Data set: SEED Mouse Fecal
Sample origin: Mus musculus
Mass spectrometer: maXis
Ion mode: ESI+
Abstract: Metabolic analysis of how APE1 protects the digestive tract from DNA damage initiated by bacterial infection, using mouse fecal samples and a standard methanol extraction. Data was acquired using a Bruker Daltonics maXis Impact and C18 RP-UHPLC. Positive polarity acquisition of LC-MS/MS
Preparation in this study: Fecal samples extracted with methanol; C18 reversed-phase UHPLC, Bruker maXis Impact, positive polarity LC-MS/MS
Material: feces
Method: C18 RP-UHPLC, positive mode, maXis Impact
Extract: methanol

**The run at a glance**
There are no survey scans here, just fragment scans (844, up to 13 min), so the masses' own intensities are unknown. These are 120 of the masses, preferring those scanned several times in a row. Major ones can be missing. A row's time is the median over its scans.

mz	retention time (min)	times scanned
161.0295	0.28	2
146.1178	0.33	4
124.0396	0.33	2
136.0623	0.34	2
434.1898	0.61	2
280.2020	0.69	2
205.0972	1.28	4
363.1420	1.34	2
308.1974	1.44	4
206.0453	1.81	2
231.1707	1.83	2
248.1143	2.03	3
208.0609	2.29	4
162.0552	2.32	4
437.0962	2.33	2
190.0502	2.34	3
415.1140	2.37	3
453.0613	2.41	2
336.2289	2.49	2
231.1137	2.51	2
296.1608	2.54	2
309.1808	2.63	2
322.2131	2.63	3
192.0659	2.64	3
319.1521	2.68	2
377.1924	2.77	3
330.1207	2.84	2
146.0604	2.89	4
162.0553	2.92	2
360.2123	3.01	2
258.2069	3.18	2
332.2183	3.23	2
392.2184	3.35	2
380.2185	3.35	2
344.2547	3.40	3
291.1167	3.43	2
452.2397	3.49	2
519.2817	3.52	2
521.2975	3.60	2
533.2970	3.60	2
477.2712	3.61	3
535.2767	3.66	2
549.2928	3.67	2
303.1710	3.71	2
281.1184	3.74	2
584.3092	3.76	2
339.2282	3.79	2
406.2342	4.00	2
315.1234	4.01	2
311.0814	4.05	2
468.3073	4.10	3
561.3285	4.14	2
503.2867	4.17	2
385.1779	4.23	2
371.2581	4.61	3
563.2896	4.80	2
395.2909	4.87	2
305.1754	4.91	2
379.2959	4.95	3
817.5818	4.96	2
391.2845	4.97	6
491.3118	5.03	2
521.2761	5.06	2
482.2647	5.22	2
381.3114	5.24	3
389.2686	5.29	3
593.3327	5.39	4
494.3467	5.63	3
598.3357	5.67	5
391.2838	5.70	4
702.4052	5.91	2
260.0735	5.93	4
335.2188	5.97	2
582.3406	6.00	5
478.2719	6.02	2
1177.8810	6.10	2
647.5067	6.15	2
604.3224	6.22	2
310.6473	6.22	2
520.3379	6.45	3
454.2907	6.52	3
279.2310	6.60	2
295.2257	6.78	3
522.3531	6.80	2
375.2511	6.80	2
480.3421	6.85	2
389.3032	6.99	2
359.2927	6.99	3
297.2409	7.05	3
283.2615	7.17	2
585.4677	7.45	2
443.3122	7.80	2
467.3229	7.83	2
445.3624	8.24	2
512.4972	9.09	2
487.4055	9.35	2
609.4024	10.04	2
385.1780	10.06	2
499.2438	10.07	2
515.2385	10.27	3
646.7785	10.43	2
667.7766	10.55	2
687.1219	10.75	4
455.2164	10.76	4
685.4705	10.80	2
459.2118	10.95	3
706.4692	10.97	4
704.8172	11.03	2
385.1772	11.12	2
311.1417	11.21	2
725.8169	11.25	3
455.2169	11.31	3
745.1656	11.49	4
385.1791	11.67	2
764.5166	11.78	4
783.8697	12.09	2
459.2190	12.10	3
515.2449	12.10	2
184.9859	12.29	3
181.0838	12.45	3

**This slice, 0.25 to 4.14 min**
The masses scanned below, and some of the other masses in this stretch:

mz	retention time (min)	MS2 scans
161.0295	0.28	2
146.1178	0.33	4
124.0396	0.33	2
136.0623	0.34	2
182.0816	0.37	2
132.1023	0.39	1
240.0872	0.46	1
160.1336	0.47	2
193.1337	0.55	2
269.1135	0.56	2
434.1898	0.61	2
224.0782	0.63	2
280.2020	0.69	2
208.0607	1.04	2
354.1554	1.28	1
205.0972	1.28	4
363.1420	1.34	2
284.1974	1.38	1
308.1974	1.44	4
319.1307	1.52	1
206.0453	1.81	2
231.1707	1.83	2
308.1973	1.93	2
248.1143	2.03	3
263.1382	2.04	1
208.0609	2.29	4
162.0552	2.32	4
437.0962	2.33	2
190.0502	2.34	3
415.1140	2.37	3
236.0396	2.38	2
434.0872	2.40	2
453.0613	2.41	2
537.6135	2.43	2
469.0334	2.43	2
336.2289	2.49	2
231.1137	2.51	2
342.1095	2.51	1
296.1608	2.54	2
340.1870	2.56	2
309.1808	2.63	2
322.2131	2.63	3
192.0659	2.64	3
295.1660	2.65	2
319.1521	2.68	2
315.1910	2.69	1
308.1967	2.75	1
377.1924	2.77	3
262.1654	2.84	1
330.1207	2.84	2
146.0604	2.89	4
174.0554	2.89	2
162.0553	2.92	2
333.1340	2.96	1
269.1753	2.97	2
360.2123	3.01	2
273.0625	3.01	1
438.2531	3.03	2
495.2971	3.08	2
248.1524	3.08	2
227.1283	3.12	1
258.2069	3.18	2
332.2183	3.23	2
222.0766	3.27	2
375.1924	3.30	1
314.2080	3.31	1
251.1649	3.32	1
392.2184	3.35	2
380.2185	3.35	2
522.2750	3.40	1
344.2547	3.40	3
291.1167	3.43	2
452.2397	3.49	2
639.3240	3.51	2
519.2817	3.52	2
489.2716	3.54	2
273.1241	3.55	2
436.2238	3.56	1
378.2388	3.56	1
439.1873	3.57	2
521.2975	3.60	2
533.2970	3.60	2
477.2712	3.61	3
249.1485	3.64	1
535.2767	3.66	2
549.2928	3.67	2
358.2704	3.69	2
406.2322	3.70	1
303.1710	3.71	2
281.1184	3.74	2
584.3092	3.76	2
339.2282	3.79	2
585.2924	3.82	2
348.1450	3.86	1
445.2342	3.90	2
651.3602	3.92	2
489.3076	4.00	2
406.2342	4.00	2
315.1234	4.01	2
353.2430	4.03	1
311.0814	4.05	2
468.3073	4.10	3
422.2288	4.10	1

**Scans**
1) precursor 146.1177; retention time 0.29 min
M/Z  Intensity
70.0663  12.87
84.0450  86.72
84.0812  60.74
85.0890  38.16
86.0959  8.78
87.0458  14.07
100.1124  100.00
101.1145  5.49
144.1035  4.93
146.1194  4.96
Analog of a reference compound (CC(O)CNC(C)C(=O)O); mass difference -1.9793, +CH2 -O. So [M+H]+ of C7H15NO2. The scaffold is a hypothesis.
Peak formulas, by exact mass: 146.1194 = C7H16NO2+ (precursor) | 100.1124 = C6H14N+ (loss of CH2O2) | 86.0959 = C5H12N+ (loss of C2H4O2) | 84.0812 = C5H10N+ (loss of C2H6O2) | 84.0450 = C4H6NO+ | 70.0663 = C4H8N+ (loss of C3H8O2)

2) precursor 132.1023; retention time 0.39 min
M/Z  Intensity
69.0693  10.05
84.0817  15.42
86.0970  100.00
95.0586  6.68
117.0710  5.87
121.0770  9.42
C6H14NO2+; most likely C6H13NO2 as [M+H]+. No structure assigned. (p = 0.99).
Ranked candidates for C6H13NO2 [M+H]+: 33% Leucine, CC(C)CC(N)C(=O)O | 11% Isoleucine, CCC(C)C(N)C(=O)O | 9% Norleucine, CCCCC(N)C(=O)O | 47% none of these
Peak formulas, by exact mass: 86.0970 = C5H12N+ (loss of CH2O2) | 84.0817 = C5H10N+ (loss of CH4O2) | 69.0693 = C5H9+ (loss of CH5NO2)

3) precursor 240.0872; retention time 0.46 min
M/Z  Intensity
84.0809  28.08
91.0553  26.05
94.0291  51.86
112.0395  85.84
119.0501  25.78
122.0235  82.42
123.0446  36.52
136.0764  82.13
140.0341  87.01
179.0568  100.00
C11H14NO5+; most likely C11H13NO5 as [M+H]+. No structure assigned. (p = 0.95).
Peak formulas, by exact mass: 140.0341 = C6H6NO3+ | 136.0764 = C8H10NO+ | 123.0446 = C7H7O2+ | 122.0235 = C6H4NO2+ | 119.0501 = C8H7O+ | 112.0395 = C5H6NO2+ | 94.0291 = C5H4NO+ | 91.0553 = C7H7+ | 84.0809 = C5H10N+

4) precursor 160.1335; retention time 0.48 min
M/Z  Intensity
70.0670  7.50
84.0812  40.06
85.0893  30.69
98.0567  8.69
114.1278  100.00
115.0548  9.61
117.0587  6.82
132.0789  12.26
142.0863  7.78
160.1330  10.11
Ion formula C8H18NO2+; adduct and structure open. (p = 1.00).
Peak formulas, by exact mass: 160.1330 = C8H18NO2+ (precursor) | 114.1278 = C7H16N+ (loss of CH2O2) | 84.0812 = C5H10N+ (loss of C3H8O2) | 70.0670 = C4H8N+ (loss of C4H10O2)

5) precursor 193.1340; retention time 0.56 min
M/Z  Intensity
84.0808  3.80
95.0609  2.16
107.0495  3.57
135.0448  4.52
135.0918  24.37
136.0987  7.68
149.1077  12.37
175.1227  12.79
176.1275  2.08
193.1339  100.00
Ion formula probably C11H17N2O+. (p = 0.85).
Peak formulas, by exact mass: 193.1339 = C11H17N2O+ (precursor) | 175.1227 = C11H15N2+ (loss of H2O) | 149.1077 = C9H13N2+ (loss of C2H4O) | 135.0918 = C8H11N2+ (loss of C3H6O) | 107.0495 = C7H7O+ (loss of C4H10N2) | 95.0609 = C5H7N2+ (loss of C6H10O) | 84.0808 = C5H10N+

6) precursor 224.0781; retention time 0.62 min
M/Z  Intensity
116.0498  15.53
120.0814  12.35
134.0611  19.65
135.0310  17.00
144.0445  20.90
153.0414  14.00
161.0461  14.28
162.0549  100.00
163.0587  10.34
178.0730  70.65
C8H10N5O3+; most likely C8H9N5O3 as [M+H]+. No structure assigned. (p = 0.94).
Ranked candidates for C8H9N5O3 [M+H]+: 47% 2-[(6-oxo-1,7-dihydropurin-2-yl)amino]propanoic acid, CC(Nc1nc2nc[nH]c2c(=O)[nH]1)C(=O)O | 4% 2-(2-amino-6-oxo-1H-purin-7-yl)propanoic acid, CC(C(=O)O)n1cnc2nc(N)[nH]c(=O)c21 | 49% none of these
Peak formulas, by exact mass: 178.0730 = C7H8N5O+ (loss of CH2O2) | 161.0461 = C7H5N4O+ (loss of CH5NO2) | 153.0414 = C5H5N4O2+ (loss of C3H5NO) | 135.0310 = C5H3N4O+ (loss of C3H7NO2)

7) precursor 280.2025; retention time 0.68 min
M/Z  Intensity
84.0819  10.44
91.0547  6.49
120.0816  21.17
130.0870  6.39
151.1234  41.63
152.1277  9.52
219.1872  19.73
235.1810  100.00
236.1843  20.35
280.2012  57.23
Ion formula C15H26N3O2+; adduct and structure open. (p = 0.99).
Peak formulas, by exact mass: 280.2012 = C15H26N3O2+ (precursor) | 235.1810 = C14H23N2O+ (loss of CH3NO) | 219.1872 = C14H23N2+ (loss of CH3NO2) | 151.1234 = C9H15N2+ | 130.0870 = C6H12NO2+ | 120.0816 = C8H10N+ | 91.0547 = C7H7+ | 84.0819 = C5H10N+

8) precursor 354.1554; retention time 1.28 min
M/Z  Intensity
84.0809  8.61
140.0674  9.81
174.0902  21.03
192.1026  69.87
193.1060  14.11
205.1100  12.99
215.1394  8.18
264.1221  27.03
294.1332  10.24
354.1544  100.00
Ion formula C17H24NO7+; adduct and structure open. (p = 0.99).
Peak formulas, by exact mass: 354.1544 = C17H24NO7+ (precursor) | 294.1332 = C15H20NO5+ (loss of C2H4O2) | 264.1221 = C14H18NO4+ (loss of C3H6O3) | 192.1026 = C11H14NO2+ | 174.0902 = C11H12NO+ | 84.0809 = C5H10N+

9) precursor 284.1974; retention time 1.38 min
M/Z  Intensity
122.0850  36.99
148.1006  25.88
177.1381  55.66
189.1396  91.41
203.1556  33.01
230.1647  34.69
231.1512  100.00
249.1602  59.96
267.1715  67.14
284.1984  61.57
C14H26N3O3+; most likely C14H25N3O3 as [M+H]+. No structure assigned. (p = 0.81).
Peak formulas, by exact mass: 284.1984 = C14H26N3O3+ (precursor) | 267.1715 = C14H23N2O3+ (loss of NH3) | 249.1602 = C14H21N2O2+ (loss of H2O + NH3) | 231.1512 = C14H19N2O+ (loss of 2 H2O + NH3) | 230.1647 = C14H20N3+ (loss of 3 H2O) | 203.1556 = C13H19N2+ | 189.1396 = C12H17N2+ | 177.1381 = C11H17N2+

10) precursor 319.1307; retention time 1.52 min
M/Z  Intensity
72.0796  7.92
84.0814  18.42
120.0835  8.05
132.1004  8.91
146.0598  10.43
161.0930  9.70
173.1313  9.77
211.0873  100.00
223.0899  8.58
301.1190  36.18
Precursor loses H2O to 301.1190. Low-mass fragments fit 84.0814 C5H10N+, 72.0796 C4H10N+. Tentative formulas, best first: C13H23N2O5S+, score 0.26. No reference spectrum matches.

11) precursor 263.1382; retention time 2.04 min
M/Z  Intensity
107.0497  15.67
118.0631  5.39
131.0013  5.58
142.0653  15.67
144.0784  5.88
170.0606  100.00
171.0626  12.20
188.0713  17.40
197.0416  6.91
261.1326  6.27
Ion formula probably C14H19N2O3+. (p = 0.50).
Ranked candidates for C14H18N2O3 [M+H]+: 9% CC(CO)NC(Cc1c[nH]c2ccccc12)C(=O)O | 5% 2-(2-hydroxypropylamino)-3-(1H-indol-3-yl)propanoic acid, CC(O)CNC(Cc1c[nH]c2ccccc12)C(=O)O | 86% none of these
Peak formulas, by exact mass: 188.0713 = C11H10NO2+ (loss of C3H9NO) | 170.0606 = C11H8NO+ | 142.0653 = C10H8N+ | 107.0497 = C7H7O+

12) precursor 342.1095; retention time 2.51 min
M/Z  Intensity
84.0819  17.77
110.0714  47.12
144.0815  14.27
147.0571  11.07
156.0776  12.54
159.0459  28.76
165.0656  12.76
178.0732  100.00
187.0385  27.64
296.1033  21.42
Precursor loses CH2O2 to 296.1033. Tentative formulas, best first: C15H18F2N3O2S+, score 0.57; C14H20N3O5S+, score 0.17. The first would be C15H17F2N3O2S as [M+H]+. Under C15H18F2N3O2S+: assigned product ions: 296.1033 C14H16F2N3S+, 187.0385 C9H9F2S+, 165.0656 C8H9N2O2+, 156.0776 C6H10N3O2+, 84.0819 C5H10N+. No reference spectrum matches.

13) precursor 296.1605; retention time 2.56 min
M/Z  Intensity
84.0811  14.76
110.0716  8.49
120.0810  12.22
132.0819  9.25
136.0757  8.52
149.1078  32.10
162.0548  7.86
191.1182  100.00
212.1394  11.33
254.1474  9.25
Low-mass fragments fit 84.0811 C5H10N+. Tentative formulas, best first: C14H22N3O4+, score 0.24. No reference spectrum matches.

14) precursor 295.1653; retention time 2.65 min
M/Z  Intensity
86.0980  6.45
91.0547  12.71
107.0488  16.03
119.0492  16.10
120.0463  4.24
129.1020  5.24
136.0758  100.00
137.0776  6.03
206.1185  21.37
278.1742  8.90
Formula C15H22N2O4, ion [M+H]+. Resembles H-Tyr-Ile-OH (NC(Cc1ccc(O)cc1)C(=O)NC(C(=O)O)C(C)CC) but not peak for peak; possibly an isomer. Ambiguous: H-Tyr-Leu-OH (CC(C)CC(NC(=O)C(N)Cc1ccc(O)cc1)C(=O)O) fits too.
Peak formulas, by exact mass: 136.0758 = C8H10NO+ | 129.1020 = C6H13N2O+ | 120.0463 = C7H6NO+ | 119.0492 = C8H7O+ | 107.0488 = C7H7O+ | 91.0547 = C7H7+ | 86.0980 = C5H12N+

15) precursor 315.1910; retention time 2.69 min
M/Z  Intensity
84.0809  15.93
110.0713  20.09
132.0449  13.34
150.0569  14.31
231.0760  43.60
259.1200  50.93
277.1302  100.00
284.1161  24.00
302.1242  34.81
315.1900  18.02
Ion formula probably C15H27N2O5+. This scan alone may not settle the call. Much of the strong signal is not assigned to this ion.

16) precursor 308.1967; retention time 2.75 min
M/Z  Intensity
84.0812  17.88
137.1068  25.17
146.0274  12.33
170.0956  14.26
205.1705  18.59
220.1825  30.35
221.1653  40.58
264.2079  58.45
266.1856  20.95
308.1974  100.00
C16H26N3O3+; most likely C16H25N3O3 as [M+H]+. No structure assigned. This scan alone may not settle the call. (p = 0.71).
Peak formulas, by exact mass: 308.1974 = C16H26N3O3+ (precursor) | 266.1856 = C14H24N3O2+ (loss of C2H2O) | 264.2079 = C15H26N3O+ (loss of CO2) | 221.1653 = C13H21N2O+ (loss of C3H5NO2) | 205.1705 = C13H21N2+ | 137.1068 = C8H13N2+ | 84.0812 = C5H10N+

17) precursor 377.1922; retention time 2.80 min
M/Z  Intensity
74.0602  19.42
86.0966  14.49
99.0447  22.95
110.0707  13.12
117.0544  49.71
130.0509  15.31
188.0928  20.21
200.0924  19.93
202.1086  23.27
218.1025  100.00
C16H29N2O8+; most likely C16H28N2O8 as [M+H]+. No structure assigned. (p = 0.91).
Peak formulas, by exact mass: 218.1025 = C9H16NO5+ | 202.1086 = C9H16NO4+ | 200.0924 = C9H14NO4+ | 188.0928 = C8H14NO4+ | 130.0509 = C5H8NO3+ | 117.0544 = C5H9O3+ | 99.0447 = C5H7O2+ | 86.0966 = C5H12N+ | 74.0602 = C3H8NO+

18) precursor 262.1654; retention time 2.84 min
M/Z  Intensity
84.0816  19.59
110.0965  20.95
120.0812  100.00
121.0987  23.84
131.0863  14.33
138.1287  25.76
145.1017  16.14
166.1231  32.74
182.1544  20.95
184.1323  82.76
C12H24NO5+; most likely C12H23NO5 as [M+H]+. No structure assigned. (p = 0.87).
Peak formulas, by exact mass: 184.1323 = C10H18NO2+ (loss of C2H6O3) | 182.1544 = C11H20NO+ (loss of CH4O4) | 166.1231 = C10H16NO+ | 145.1017 = C11H13+ | 138.1287 = C9H16N+ | 131.0863 = C10H11+ | 120.0812 = C8H10N+ | 110.0965 = C7H12N+ | 84.0816 = C5H10N+

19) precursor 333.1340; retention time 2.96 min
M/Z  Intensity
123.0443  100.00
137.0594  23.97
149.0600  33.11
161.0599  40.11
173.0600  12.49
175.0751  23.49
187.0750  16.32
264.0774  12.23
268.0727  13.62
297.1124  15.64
Ion formula C18H21O6+; adduct and structure open. (p = 0.98).
Peak formulas, by exact mass: 297.1124 = C18H17O4+ (loss of 2 H2O) | 187.0750 = C12H11O2+ | 175.0751 = C11H11O2+ | 173.0600 = C11H9O2+ | 161.0599 = C10H9O2+ | 149.0600 = C9H9O2+ | 137.0594 = C8H9O2+ | 123.0443 = C7H7O2+

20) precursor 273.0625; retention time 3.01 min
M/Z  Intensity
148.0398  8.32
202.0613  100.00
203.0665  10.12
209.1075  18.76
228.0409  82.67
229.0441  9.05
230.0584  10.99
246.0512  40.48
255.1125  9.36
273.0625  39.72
C12H9N4O4+; most likely C12H8N4O4 as [M+H]+. No structure assigned. (p = 0.97). Class: Pteridines and derivatives.
Ranked candidates for C12H8N4O4 [M+H]+: 25% 10-methyl-2,4-dioxobenzo[g]pteridine-7-carboxylic acid, Cn1c2nc(=O)[nH]c(=O)c-2nc2cc(C(=O)O)ccc21 | 18% 7-methyl-2,4-dioxo-1H-benzo[g]pteridine-8-carboxylic acid, Cc1cc2nc3c(=O)[nH]c(=O)[nH]c3nc2cc1C(=O)O | 11% 8-methyl-2,4-dioxo-1H-benzo[g]pteridine-7-carboxylic acid, Cc1cc2nc3[nH]c(=O)[nH]c(=O)c3nc2cc1C(=O)O | 5% 4-(2,6-dioxo-3,5-dihydropurin-8-yl)benzoic acid, O=C1NC(=O)C2N=C(c3ccc(C(=O)O)cc3)N=C2N1 | 41% none of these
Peak formulas, by exact mass: 273.0625 = C12H9N4O4+ (precursor) | 246.0512 = C11H8N3O4+ (loss of HCN) | 230.0584 = C11H8N3O3+ (loss of HNCO) | 228.0409 = C11H6N3O3+ (loss of CH3NO) | 202.0613 = C10H8N3O2+ (loss of C2HNO2) | 148.0398 = C8H6NO2+

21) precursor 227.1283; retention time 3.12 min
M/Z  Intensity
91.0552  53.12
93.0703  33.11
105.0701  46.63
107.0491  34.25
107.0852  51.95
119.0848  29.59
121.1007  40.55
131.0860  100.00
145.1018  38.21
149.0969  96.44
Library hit: 12-hydroxyjasmonic acid; C12H18O4; [M+H]+; O=C(O)CC1CCC(=O)C1CC=CCCO.
Peak formulas, by exact mass: 149.0969 = C10H13O+ (loss of C2H6O3) | 145.1018 = C11H13+ | 131.0860 = C10H11+ | 121.1007 = C9H13+ | 119.0848 = C9H11+ | 107.0852 = C8H11+ | 107.0491 = C7H7O+ | 105.0701 = C8H9+ | 93.0703 = C7H9+ | 91.0552 = C7H7+

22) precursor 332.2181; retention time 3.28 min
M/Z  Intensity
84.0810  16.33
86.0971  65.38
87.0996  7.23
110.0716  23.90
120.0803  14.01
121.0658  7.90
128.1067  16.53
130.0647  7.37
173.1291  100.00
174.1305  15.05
C15H30N3O5+; most likely C15H29N3O5 as [M+H]+. No structure assigned. (p = 0.92).
Ranked candidates for C15H29N3O5 [M+H]+: 8% Ser-Leu-Leu, CC(C)CC(NC(=O)C(CC(C)C)NC(=O)C(N)CO)C(=O)O | 5% Ser-Leu-Ile, CCC(C)C(NC(=O)C(CC(C)C)NC(=O)C(N)CO)C(=O)O | 5% Ser-Ile-Ile, CCC(C)C(NC(=O)C(NC(=O)C(N)CO)C(C)CC)C(=O)O | 4% Ser-Ile-Leu, CCC(C)C(NC(=O)C(N)CO)C(=O)NC(CC(C)C)C(=O)O | 78% none of these
Peak formulas, by exact mass: 173.1291 = C8H17N2O2+ | 130.0647 = C9H8N+ | 128.1067 = C7H14NO+ | 121.0658 = C8H9O+ | 120.0803 = C8H10N+ | 110.0716 = C5H8N3+ | 86.0971 = C5H12N+ | 84.0810 = C5H10N+

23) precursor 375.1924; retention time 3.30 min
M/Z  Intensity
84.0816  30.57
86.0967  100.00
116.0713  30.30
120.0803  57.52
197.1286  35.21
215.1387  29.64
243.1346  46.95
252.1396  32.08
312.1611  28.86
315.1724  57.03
C20H27N2O5+; most likely C20H26N2O5 as [M+H]+. No structure assigned. This scan alone may not settle the call. (p = 0.80).
Peak formulas, by exact mass: 315.1724 = C18H23N2O3+ (loss of C2H4O2) | 312.1611 = C19H22NO3+ (loss of CH5NO2) | 252.1396 = C17H18NO+ | 243.1346 = C11H19N2O4+ | 215.1387 = C10H19N2O3+ | 197.1286 = C10H17N2O2+ | 120.0803 = C8H10N+ | 116.0713 = C5H10NO2+ | 86.0967 = C5H12N+ | 84.0816 = C5H10N+

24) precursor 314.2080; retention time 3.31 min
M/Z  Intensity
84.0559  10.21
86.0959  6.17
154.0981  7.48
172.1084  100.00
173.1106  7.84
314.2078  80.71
[M+H]+ of C15H27N3O4; best candidate, uncertain: CC(C)=CCCC(C(=O)O)C1CN(CC(O)CCO)C(=N)N1. (p = 0.55).
Ranked candidates for C15H27N3O4 [M+H]+: 55% CC(C)=CCCC(C(=O)O)C1CN(CC(O)CCO)C(=N)N1 | 45% none of these
Peak formulas, by exact mass: 314.2078 = C15H28N3O4+ (precursor) | 172.1084 = C7H14N3O2+ | 154.0981 = C7H12N3O+ | 86.0959 = C5H12N+ | 84.0559 = C3H6N3+

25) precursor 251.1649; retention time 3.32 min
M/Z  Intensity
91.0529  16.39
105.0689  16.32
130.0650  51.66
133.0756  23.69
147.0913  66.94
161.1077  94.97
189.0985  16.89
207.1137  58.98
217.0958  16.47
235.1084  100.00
No formula scored well. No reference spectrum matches.

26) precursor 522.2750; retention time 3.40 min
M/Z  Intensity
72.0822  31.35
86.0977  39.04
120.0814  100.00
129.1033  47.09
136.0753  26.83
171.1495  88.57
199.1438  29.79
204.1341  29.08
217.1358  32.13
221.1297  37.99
Low-mass fragments fit 86.0977 C5H12N+, 72.0822 C4H10N+. No formula scored well. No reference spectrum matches.

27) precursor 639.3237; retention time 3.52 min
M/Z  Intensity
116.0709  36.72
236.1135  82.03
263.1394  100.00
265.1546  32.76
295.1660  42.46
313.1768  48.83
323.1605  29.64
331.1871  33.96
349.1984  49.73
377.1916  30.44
C30H47N4O11+; most likely C30H46N4O11 as [M+H]+. No structure assigned. (p = 0.91).
Ranked candidates for C30H46N4O11 [M+H]+: 9% CC(C)CC(NC(=O)C(NCC(=O)C(O)C(O)C(O)CO)C(C)O)C(=O)NC(Cc1ccccc1)C(=O)N1CCCC1C(=O)O (in silico) | 9% CCC(C)C(NC(=O)C(NCC(=O)C(O)C(O)C(O)CO)C(C)O)C(=O)NC(Cc1ccccc1)C(=O)N1CCCC1C(=O)O (in silico) | 82% none of these
Peak formulas, by exact mass: 265.1546 = C14H21N2O3+ | 263.1394 = C14H19N2O3+ | 236.1135 = C9H18NO6+ | 116.0709 = C5H10NO2+

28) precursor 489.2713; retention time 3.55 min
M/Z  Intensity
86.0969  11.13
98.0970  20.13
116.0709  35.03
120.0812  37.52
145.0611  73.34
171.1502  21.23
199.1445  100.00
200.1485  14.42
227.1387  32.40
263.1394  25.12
Ion formula probably C25H37N4O6+. (p = 0.64).
Peak formulas, by exact mass: 263.1394 = C14H19N2O3+ | 227.1387 = C11H19N2O3+ | 199.1445 = C10H19N2O2+ | 171.1502 = C9H19N2O+ | 145.0611 = C5H9N2O3+ | 120.0812 = C8H10N+ | 116.0709 = C5H10NO2+ | 98.0970 = C6H12N+ | 86.0969 = C5H12N+

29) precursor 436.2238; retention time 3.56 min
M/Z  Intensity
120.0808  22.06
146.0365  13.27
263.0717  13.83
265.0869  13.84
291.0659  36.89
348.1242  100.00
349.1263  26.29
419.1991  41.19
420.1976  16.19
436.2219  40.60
C25H30N3O4+; most likely C25H29N3O4 as [M+H]+. No structure assigned. (p = 0.95).
Ranked candidates for C25H29N3O4 [M+H]+: 28% Cadabicine, O=C1C=Cc2ccc(O)c(c2)Oc2ccc(cc2)C=CC(=O)NCCCNCCCCN1 | 8% O=C1C=Cc2ccc(cc2)Oc2cc(ccc2O)C=CC(=O)NCCCNCCCCN1 (in silico) | 64% none of these
Peak formulas, by exact mass: 436.2219 = C25H30N3O4+ (precursor) | 419.1991 = C25H27N2O4+ (loss of NH3) | 348.1242 = C21H18NO4+ (loss of C4H12N2) | 291.0659 = C18H11O4+ | 265.0869 = C17H13O3+ | 263.0717 = C17H11O3+ | 120.0808 = C8H10N+

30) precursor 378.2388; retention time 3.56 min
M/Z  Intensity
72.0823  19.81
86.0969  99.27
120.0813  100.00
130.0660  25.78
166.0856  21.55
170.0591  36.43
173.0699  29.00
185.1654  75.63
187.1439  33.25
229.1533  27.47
Ion formula probably C20H32N3O4+. (p = 0.85).
Ranked candidates for C20H31N3O4 [M+H]+: 16% Leu-Val-Phe, CC(C)CC(N)C(=O)NC(C(=O)NC(Cc1ccccc1)C(=O)O)C(C)C | 9% Val-Leu-Phe, CC(C)CC(NC(=O)C(N)C(C)C)C(=O)NC(Cc1ccccc1)C(=O)O | 7% Ile-Val-Phe, CCC(C)C(N)C(=O)NC(C(=O)NC(Cc1ccccc1)C(=O)O)C(C)C | 6% Val-Ile-Phe, CCC(C)C(NC(=O)C(N)C(C)C)C(=O)NC(Cc1ccccc1)C(=O)O | 62% none of these
Peak formulas, by exact mass: 229.1533 = C11H21N2O3+ | 187.1439 = C9H19N2O2+ | 185.1654 = C10H21N2O+ | 173.0699 = C10H9N2O+ | 170.0591 = C11H8NO+ | 166.0856 = C9H12NO2+ | 130.0660 = C9H8N+ | 120.0813 = C8H10N+ | 86.0969 = C5H12N+ | 72.0823 = C4H10N+

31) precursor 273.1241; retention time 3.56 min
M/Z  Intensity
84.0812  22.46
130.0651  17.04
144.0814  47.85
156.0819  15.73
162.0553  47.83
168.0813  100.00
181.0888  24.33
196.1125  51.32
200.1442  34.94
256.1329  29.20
Precursor loses C5H7NO3 to 144.0814. Low-mass fragments fit 84.0812 C5H10N+. Tentative formulas, best first: C15H17N2O3+, score 0.47. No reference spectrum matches.

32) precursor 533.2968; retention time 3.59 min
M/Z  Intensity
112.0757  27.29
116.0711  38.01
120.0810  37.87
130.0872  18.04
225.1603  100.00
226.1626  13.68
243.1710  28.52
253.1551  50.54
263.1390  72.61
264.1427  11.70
C27H41N4O7+; most likely C27H40N4O7 as [M+H]+. No structure assigned. (p = 0.92).
Peak formulas, by exact mass: 263.1390 = C14H19N2O3+ | 253.1551 = C13H21N2O3+ | 243.1710 = C12H23N2O3+ | 225.1603 = C12H21N2O2+ | 130.0872 = C6H12NO2+ | 120.0810 = C8H10N+ | 116.0711 = C5H10NO2+ | 112.0757 = C6H10NO+

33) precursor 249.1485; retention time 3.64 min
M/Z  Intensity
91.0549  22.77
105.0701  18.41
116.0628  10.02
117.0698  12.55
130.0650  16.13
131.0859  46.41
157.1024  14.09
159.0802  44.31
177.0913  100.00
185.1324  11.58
Ion formula C15H21O3+; adduct and structure open. (p = 1.00).
Peak formulas, by exact mass: 185.1324 = C14H17+ (loss of CH2O2 + H2O) | 177.0913 = C11H13O2+ (loss of C4H8O) | 159.0802 = C11H11O+ (loss of C4H10O2) | 157.1024 = C12H13+ (loss of C3H8O3) | 131.0859 = C10H11+ | 117.0698 = C9H9+ | 105.0701 = C8H9+ | 91.0549 = C7H7+

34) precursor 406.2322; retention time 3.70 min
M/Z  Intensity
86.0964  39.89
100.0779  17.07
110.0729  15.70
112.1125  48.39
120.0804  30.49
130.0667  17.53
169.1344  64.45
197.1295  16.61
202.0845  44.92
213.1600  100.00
C21H32N3O5+; most likely C21H31N3O5 as [M+H]+. No structure assigned. This scan alone may not settle the call. (p = 0.87).
Peak formulas, by exact mass: 213.1600 = C11H21N2O2+ | 197.1295 = C10H17N2O2+ | 169.1344 = C9H17N2O+ | 130.0667 = C9H8N+ | 120.0804 = C8H10N+ | 112.1125 = C7H14N+ | 86.0964 = C5H12N+

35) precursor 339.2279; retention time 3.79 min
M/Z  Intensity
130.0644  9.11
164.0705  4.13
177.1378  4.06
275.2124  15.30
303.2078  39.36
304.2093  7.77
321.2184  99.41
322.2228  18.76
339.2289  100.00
C18H31N2O4+; most likely C18H30N2O4 as [M+H]+. No structure assigned. (p = 0.85).
Peak formulas, by exact mass: 339.2289 = C18H31N2O4+ (precursor) | 321.2184 = C18H29N2O3+ (loss of H2O) | 303.2078 = C18H27N2O2+ (loss of 2 H2O) | 275.2124 = C17H27N2O+ (loss of CH2O2 + H2O) | 177.1378 = C11H17N2+ | 164.0705 = C9H10NO2+ | 130.0644 = C9H8N+

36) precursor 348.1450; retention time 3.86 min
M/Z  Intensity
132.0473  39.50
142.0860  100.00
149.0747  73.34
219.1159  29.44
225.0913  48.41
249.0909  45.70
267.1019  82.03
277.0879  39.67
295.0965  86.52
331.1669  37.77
Ion formula C18H22NO6+; adduct and structure open. (p = 0.91).
Peak formulas, by exact mass: 295.0965 = C18H15O4+ (loss of 2 H2O + NH3) | 277.0879 = C18H13O3+ | 267.1019 = C17H15O3+ | 249.0909 = C17H13O2+ | 225.0913 = C15H13O2+ | 219.1159 = C17H15+

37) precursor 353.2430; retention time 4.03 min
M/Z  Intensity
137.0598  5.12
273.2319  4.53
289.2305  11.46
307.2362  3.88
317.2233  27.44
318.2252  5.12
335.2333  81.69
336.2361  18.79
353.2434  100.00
C19H33N2O4+; most likely C19H32N2O4 as [M+H]+. No structure assigned. (p = 0.93).
Peak formulas, by exact mass: 353.2434 = C19H33N2O4+ (precursor) | 335.2333 = C19H31N2O3+ (loss of H2O) | 317.2233 = C19H29N2O2+ (loss of 2 H2O) | 307.2362 = C18H31N2O2+ (loss of CH2O2) | 289.2305 = C18H29N2O+ (loss of CH2O2 + H2O) | 273.2319 = C18H29N2+ (loss of CH4O4) | 137.0598 = C8H9O2+

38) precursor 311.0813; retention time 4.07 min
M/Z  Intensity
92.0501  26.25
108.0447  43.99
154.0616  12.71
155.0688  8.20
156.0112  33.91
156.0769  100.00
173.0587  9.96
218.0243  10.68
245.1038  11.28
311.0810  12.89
Level 2: Sulfadimethoxine | C12H14N4O4S | [M+H]+ | COc1cc(NS(=O)(=O)c2ccc(N)cc2)nc(OC)n1 The spectrum does not separate it from Sulfadoxine (COc1ncnc(NS(=O)(=O)c2ccc(N)cc2)c1OC).
Peak formulas, by exact mass: 311.0810 = C12H15N4O4S+ (precursor) | 245.1038 = C12H13N4O2+ (loss of H2O2S) | 218.0243 = C6H8N3O4S+ (loss of C6H7N) | 156.0769 = C6H10N3O2+ | 156.0112 = C6H6NO2S+ | 154.0616 = C6H8N3O2+ | 108.0447 = C6H6NO+ | 92.0501 = C6H6N+

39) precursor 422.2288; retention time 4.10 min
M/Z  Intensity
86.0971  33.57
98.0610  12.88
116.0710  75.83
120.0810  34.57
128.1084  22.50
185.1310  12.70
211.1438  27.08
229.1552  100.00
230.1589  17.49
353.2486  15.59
C21H32N3O6+; most likely C21H31N3O6 as [M+H]+. No structure assigned. (p = 0.93). Class: Carboxylic acids and derivatives.
Peak formulas, by exact mass: 229.1552 = C11H21N2O3+ | 211.1438 = C11H19N2O2+ | 185.1310 = C14H17+ | 128.1084 = C7H14NO+ | 120.0810 = C8H10N+ | 116.0710 = C5H10NO2+ | 98.0610 = C5H8NO+ | 86.0971 = C5H12N+

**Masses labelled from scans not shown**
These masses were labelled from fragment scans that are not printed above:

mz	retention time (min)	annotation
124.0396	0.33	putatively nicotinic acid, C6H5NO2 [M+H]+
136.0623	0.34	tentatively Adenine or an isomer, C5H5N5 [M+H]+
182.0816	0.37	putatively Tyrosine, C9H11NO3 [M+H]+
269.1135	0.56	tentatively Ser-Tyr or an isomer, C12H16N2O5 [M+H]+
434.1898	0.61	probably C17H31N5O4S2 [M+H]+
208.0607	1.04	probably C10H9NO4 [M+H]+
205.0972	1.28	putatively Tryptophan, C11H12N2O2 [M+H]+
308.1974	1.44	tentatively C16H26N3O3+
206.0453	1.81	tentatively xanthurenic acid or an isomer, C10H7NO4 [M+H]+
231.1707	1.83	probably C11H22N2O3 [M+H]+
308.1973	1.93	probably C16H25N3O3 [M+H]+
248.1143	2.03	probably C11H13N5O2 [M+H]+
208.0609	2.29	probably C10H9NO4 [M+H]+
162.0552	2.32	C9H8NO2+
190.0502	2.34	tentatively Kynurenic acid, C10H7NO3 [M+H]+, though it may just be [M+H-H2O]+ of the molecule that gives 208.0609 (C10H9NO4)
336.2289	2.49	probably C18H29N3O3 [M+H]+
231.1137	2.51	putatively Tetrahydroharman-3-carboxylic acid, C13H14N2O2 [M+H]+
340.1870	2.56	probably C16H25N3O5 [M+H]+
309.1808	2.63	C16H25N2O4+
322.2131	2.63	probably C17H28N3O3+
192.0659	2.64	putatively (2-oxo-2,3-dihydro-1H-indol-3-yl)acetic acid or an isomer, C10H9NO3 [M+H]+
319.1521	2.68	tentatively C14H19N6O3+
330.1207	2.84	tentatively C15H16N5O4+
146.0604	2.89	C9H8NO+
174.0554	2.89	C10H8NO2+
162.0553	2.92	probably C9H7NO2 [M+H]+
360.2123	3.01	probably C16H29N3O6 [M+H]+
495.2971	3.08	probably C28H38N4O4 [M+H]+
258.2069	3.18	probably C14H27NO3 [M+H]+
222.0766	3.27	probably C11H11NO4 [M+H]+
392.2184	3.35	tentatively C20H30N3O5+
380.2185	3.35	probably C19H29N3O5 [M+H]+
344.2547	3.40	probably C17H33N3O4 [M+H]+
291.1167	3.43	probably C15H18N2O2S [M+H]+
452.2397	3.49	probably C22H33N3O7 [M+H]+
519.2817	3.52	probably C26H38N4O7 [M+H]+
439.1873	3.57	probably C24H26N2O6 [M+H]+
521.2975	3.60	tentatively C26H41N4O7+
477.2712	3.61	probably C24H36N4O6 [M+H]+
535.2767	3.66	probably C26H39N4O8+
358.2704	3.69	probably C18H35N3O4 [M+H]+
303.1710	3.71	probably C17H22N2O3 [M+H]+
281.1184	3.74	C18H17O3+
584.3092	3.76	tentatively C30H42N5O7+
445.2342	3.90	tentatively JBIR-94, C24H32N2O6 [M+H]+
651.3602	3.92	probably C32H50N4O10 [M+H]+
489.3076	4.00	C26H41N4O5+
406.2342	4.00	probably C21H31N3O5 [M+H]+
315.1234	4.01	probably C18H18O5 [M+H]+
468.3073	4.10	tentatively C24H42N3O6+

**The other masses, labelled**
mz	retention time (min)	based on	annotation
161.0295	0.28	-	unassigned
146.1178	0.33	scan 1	probably C7H15NO2 [M+H]+
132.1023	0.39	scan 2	probably C6H13NO2 [M+H]+
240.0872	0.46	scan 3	probably C11H13NO5 [M+H]+
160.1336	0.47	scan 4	C8H18NO2+
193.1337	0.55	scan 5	tentatively C11H17N2O+
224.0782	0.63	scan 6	probably C8H9N5O3 [M+H]+
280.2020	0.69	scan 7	C15H26N3O2+
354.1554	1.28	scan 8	C17H24NO7+
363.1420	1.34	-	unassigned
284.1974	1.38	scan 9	probably C14H25N3O3 [M+H]+
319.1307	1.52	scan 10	unassigned
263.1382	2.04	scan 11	tentatively C14H19N2O3+
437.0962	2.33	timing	probably [2M+Na]+ of the molecule that gives 208.0609 (C10H9NO4)
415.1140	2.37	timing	probably [2M+H]+ of the molecule that gives 208.0609 (C10H9NO4)
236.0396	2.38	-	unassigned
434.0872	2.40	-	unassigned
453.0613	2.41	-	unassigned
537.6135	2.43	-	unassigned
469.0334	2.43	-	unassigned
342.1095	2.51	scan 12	unassigned
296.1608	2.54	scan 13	unassigned
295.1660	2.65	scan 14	tentatively H-Tyr-Ile-OH or an isomer, C15H22N2O4 [M+H]+
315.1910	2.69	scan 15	tentatively C15H27N2O5+ (the spectrum may be mixed)
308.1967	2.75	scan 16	probably C16H25N3O3 [M+H]+
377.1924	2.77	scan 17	probably C16H28N2O8 [M+H]+
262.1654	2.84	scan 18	probably C12H23NO5 [M+H]+
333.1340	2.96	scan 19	C18H21O6+
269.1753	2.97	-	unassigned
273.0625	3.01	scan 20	probably C12H8N4O4 [M+H]+
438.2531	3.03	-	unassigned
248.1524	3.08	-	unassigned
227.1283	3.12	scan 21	putatively 12-hydroxyjasmonic acid, C12H18O4 [M+H]+
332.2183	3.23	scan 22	probably C15H29N3O5 [M+H]+
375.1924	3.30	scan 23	probably C20H26N2O5 [M+H]+
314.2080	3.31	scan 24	tentatively CC(C)=CCCC(C(=O)O)C1CN(CC(O)CCO)C(=N)N1, C15H27N3O4 [M+H]+
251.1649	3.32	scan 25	unassigned
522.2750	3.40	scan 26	unassigned
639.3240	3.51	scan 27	probably C30H46N4O11 [M+H]+
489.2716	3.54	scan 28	tentatively C25H37N4O6+
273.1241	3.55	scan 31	unassigned
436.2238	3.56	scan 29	probably C25H29N3O4 [M+H]+
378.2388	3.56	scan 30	tentatively C20H32N3O4+
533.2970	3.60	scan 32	probably C27H40N4O7 [M+H]+
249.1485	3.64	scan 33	C15H21O3+
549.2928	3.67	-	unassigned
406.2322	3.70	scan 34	probably C21H31N3O5 [M+H]+
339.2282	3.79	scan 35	probably C18H30N2O4 [M+H]+
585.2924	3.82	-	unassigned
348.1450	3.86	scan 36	C18H22NO6+
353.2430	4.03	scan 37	probably C19H32N2O4 [M+H]+
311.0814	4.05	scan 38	putatively Sulfadimethoxine or an isomer, C12H14N4O4S [M+H]+, often an added standard
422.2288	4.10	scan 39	probably C21H31N3O6 [M+H]+

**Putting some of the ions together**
- At 2.29 min, 3 masses probably come from one molecule, C10H9NO4: 208.0609 [M+H]+, 415.1140 [2M+H]+ and 437.0962 [2M+Na]+.